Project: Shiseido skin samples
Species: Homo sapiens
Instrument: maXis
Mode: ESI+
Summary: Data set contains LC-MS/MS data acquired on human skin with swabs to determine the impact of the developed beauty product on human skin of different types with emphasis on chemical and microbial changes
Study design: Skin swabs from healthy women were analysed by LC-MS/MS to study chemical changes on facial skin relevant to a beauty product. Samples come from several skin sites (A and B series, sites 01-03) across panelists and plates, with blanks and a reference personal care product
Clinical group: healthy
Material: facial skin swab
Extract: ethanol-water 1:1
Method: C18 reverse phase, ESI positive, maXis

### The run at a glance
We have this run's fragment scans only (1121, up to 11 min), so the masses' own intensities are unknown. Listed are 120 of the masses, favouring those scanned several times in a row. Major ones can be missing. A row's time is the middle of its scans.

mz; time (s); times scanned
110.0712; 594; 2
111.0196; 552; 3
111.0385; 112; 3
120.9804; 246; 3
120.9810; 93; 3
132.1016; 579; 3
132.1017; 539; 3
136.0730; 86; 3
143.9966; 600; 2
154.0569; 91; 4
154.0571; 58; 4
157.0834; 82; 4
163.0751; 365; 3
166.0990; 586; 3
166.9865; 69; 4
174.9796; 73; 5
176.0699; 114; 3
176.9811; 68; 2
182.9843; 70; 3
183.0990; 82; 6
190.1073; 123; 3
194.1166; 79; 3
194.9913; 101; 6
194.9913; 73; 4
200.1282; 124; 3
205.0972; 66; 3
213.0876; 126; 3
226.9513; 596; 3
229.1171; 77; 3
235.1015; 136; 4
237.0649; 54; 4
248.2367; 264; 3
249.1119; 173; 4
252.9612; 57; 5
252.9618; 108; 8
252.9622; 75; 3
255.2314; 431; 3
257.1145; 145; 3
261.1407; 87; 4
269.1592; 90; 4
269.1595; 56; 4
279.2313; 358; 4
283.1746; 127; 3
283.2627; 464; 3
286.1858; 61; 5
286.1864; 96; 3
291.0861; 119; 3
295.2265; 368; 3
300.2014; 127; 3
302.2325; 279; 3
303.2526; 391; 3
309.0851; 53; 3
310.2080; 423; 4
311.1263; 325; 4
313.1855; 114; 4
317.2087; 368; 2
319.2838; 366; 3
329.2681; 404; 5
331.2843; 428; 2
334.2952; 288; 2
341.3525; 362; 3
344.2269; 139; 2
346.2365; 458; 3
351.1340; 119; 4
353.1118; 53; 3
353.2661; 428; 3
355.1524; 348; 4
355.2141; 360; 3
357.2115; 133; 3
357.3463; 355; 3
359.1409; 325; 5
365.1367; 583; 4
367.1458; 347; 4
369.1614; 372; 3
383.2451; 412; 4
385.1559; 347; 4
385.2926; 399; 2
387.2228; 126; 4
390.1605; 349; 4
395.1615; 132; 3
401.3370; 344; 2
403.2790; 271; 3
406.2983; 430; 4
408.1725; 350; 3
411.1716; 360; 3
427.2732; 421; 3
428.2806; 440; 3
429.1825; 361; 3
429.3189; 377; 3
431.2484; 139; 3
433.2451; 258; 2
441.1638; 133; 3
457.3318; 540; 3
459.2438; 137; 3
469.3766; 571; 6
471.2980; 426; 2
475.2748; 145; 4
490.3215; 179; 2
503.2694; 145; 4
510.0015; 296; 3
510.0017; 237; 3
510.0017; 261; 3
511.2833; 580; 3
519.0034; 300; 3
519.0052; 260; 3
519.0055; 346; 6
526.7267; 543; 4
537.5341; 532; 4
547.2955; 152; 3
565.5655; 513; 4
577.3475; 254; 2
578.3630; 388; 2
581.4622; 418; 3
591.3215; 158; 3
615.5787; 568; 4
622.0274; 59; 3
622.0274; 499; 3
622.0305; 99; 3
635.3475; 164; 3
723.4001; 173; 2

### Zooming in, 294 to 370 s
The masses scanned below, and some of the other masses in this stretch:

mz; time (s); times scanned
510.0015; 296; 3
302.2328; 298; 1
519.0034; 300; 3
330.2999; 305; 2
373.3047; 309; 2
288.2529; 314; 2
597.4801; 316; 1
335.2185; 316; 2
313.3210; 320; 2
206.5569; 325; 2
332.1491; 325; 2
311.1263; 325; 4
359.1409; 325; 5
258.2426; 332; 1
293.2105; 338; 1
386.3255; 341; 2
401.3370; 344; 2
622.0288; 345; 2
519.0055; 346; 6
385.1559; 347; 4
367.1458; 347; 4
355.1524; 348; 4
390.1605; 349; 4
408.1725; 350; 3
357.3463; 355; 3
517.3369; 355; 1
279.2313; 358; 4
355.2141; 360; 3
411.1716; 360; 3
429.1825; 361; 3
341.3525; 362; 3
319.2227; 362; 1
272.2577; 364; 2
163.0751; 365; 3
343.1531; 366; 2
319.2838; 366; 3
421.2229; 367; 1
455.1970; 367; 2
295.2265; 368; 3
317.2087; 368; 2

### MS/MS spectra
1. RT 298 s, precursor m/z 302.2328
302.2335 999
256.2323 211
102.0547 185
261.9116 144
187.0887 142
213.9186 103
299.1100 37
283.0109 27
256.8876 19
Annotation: Ion formula C16H32NO4+; adduct and structure open. This scan alone may not settle the call.

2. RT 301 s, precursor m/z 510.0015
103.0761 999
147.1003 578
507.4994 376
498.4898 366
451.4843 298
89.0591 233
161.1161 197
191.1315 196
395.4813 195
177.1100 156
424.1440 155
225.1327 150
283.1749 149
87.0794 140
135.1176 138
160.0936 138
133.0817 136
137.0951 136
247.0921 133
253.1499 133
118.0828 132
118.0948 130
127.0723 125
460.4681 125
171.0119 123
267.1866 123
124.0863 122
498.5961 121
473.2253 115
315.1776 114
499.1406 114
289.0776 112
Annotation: Low-mass fragments fit 135.1176 C10H15+, 89.0591 C4H9O2+. Commonly read as 89.0591 (polyethylene glycol unit), though other structures fit. Formula: undetermined. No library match.

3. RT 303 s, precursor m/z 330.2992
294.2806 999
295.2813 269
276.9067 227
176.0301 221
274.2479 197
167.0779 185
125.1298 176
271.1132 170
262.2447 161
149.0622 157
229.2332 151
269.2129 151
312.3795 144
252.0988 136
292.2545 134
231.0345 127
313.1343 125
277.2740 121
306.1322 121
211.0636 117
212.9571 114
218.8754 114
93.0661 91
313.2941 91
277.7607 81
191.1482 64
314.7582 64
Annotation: Tentative composition C19H40NO3+. This scan alone may not settle the call. Much of the strong signal is not assigned to this ion.

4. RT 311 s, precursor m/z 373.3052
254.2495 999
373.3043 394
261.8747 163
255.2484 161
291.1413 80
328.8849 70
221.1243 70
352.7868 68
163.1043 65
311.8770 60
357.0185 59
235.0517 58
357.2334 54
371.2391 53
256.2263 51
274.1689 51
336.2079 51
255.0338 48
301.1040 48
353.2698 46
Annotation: Tentative composition C20H41N2O4+. Estimated probability 0.58.
Chance of each structure for C20H40N2O4 [M+H]+:
CCCCCCCCCCCCCC(=O)NCCN(CCO)CC(=O)O: 0.38
none of these: 0.62
Assigned peaks:
254.2495: C16H32NO+ loss of C4H9NO3
256.2263: C15H30NO2+ loss of C5H11NO2
373.3043: C20H41N2O4+ precursor

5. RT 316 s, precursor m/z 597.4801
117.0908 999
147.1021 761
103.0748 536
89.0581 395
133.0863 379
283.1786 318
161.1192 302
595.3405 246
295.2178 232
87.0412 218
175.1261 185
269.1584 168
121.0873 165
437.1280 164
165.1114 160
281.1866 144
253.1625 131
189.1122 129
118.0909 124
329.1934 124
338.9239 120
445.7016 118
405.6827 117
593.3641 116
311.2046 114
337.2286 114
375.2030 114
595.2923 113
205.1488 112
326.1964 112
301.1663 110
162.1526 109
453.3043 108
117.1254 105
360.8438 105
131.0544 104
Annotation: [2M+Na]+ of C16H33NO3: Lauryl diethanolamide, CCCCCCCCCCCC(=O)N(CCO)CCO, or an isomer much like it. Estimated probability 0.92. Class: Fatty Acyls. Another ion of the same compound would help confirm this.
Assigned peaks:
103.0748: C5H11O2+
117.0908: C6H13O2+
121.0873: C5H13O3+
147.1021: C7H15O3+
165.1114: C7H17O4+
189.1122: C9H17O4+
253.1625: C11H25O6+
329.1934: C15H30NaO6+

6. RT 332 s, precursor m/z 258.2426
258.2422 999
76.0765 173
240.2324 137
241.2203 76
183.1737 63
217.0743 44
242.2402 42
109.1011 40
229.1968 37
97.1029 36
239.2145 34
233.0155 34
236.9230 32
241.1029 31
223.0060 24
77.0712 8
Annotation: Ion C15H32NO2+, likely [M+H]+ of C15H31NO2; structure open. Estimated probability 0.94.
Chance of each structure for C15H31NO2 [M+H]+:
Lauric isopropanolamide, CCCCCCCCCCCC(=O)NCC(C)O: 0.18
NAE 13:0, CCCCCCCCCCCCC(=O)NCCO: 0.17
N-(3-hydroxypropyl)dodecanamide, CCCCCCCCCCCC(=O)NCCCO: 0.07
none of these: 0.58
Assigned peaks:
76.0765: C3H10NO+ loss of C12H22O
97.1029: C7H13+ loss of C8H19NO2
109.1011: C8H13+
183.1737: C12H23O+ loss of C3H9NO
240.2324: C15H30NO+ loss of H2O
258.2422: C15H32NO2+ precursor

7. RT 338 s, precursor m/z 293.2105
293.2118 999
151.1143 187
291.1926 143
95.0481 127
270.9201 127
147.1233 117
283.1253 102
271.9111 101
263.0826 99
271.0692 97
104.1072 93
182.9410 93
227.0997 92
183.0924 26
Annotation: Low-mass fragments fit 147.1233 C5H15N4O+, 104.1072 C5H14NO+. Commonly read as 104.1072 (choline), though other structures fit. Formula: undetermined. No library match.

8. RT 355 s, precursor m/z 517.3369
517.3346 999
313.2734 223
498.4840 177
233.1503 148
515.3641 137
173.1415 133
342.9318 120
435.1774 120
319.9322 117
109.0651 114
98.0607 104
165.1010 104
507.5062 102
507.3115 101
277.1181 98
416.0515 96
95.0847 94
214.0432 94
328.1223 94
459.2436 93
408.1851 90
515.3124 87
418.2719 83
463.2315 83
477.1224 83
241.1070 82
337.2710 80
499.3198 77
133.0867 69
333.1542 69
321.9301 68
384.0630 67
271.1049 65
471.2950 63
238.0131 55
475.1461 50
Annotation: Precursor loses C2H6O to 471.2950, C6H12O6 to 337.2710. Formula: undetermined. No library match.

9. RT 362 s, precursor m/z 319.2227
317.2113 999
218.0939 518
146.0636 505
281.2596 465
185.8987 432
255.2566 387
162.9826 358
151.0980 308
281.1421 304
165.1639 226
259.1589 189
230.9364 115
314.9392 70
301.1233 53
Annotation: Tentative composition C18H32NaO3+. Another ion of the same compound would help confirm this.

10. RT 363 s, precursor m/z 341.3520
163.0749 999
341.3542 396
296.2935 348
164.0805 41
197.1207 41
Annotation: Tentative composition C21H45N2O+. This scan alone may not settle the call. Much of the strong signal is not assigned to this ion.

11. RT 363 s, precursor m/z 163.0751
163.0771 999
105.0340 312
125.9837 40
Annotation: Ion C10H11O2+, likely [M+H]+ of C10H10O2; structure open. This scan alone may not settle the call. Estimated probability 0.78.
Chance of each structure for C10H10O2 [M+H]+:
Allyl benzoate, C=CCOC(=O)c1ccccc1: 0.28
Benzoylacetone, CC(=O)CC(=O)c1ccccc1: 0.07
1-(7-methoxycyclohepta-1,3,4,6-tetraen-1-yl)ethanone, COC1=CC=C=CC=C1C(C)=O: 0.05
none of these: 0.60
Assigned peaks:
105.0340: C7H5O+ loss of C3H6O
163.0771: C10H11O2+ precursor

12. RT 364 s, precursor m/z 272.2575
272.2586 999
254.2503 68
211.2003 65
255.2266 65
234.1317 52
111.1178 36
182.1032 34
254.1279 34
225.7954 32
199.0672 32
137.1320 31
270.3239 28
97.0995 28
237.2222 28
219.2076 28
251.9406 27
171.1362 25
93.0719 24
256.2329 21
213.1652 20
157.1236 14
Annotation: Ion formula C16H34NO2+; adduct and structure open.

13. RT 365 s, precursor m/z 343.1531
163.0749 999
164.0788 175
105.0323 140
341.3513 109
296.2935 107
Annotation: [M+H]+ of C20H22O5; probably Di(propylene glycol) dibenzoate, CC(COCC(C)OC(=O)c1ccccc1)OC(=O)c1ccccc1 or a near isomer. This scan alone may not settle the call. Estimated probability 0.70.
Chance of each structure for C20H22O5 [M+H]+:
Di(propylene glycol) dibenzoate, CC(COCC(C)OC(=O)c1ccccc1)OC(=O)c1ccccc1: 0.47
3-(3-benzoyloxypropoxy)propyl benzoate, O=C(OCCCOCCCOC(=O)c1ccccc1)c1ccccc1: 0.08
2-(2-benzoyloxypropoxy)propyl benzoate, CC(COC(=O)c1ccccc1)OCC(C)OC(=O)c1ccccc1: 0.07
none of these: 0.38
Assigned peaks:
105.0323: C7H5O+
163.0749: C10H11O2+ loss of C10H12O3

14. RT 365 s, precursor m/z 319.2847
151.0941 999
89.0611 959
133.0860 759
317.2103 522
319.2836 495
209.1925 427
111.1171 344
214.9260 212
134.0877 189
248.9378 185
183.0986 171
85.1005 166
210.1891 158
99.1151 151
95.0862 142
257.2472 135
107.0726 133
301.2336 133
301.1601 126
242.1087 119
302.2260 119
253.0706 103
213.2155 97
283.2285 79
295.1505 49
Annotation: Ion C18H39O4+, likely [M+H]+ of C18H38O4; structure open.

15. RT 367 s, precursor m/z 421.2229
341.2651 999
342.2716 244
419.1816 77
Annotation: [M+Na]+ of C18H38O7S; probably 2-[2-(2-dodecoxyethoxy)ethoxy]ethyl hydrogen sulfate, CCCCCCCCCCCCOCCOCCOCCOS(=O)(=O)O or a near isomer. Estimated probability 0.71.
Assigned peaks:
341.2651: C18H38NaO4+ loss of SO3

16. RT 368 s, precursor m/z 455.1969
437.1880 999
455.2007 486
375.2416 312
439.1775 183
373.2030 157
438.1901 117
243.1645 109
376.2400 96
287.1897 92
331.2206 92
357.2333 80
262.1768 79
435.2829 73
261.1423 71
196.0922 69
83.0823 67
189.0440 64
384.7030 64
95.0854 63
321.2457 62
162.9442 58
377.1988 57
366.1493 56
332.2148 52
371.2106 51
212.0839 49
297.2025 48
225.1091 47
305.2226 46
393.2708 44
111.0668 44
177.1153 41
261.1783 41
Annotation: Precursor loses H2O to 437.1880, SO3 to 375.2416. Tentative formulas, best first: C18H36N2O7PS+ 0.13. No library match.

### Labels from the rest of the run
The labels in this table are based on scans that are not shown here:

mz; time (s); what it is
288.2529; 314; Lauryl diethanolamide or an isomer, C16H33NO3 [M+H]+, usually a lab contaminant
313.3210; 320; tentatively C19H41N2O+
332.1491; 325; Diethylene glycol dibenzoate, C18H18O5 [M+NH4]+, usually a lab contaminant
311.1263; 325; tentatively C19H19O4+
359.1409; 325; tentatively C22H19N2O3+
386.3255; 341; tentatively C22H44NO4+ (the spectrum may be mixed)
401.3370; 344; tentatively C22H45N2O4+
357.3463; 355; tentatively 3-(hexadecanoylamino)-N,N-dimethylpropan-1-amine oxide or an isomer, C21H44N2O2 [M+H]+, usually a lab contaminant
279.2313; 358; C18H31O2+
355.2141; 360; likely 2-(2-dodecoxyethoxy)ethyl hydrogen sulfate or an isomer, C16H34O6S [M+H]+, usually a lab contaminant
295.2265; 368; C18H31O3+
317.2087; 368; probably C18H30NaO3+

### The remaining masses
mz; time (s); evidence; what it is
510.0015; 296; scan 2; unknown
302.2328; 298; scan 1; probably C16H32NO4+
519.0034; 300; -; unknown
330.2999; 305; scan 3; tentatively C19H40NO3+ (the spectrum may be mixed)
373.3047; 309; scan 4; tentatively C20H41N2O4+
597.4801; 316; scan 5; likely Lauryl diethanolamide or an isomer, C16H33NO3 [2M+Na]+, usually a lab contaminant
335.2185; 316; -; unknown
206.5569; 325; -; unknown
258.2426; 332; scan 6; probably C15H31NO2 [M+H]+
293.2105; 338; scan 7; unknown
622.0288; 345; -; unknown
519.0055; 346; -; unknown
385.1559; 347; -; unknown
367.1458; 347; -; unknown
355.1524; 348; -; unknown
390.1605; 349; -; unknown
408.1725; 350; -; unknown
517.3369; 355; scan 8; unknown
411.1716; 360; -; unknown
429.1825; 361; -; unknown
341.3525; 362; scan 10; tentatively C21H45N2O+ (the spectrum may be mixed)
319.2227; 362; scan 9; tentatively C18H32NaO3+
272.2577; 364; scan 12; probably C16H34NO2+
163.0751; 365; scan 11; probably C10H10O2 [M+H]+
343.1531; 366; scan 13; likely Di(propylene glycol) dibenzoate or an isomer, C20H22O5 [M+H]+, usually a lab contaminant
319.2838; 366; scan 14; probably C18H38O4 [M+H]+
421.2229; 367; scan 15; likely 2-[2-(2-dodecoxyethoxy)ethoxy]ethyl hydrogen sulfate or an isomer, C18H38O7S [M+Na]+, usually a lab contaminant
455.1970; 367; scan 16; unknown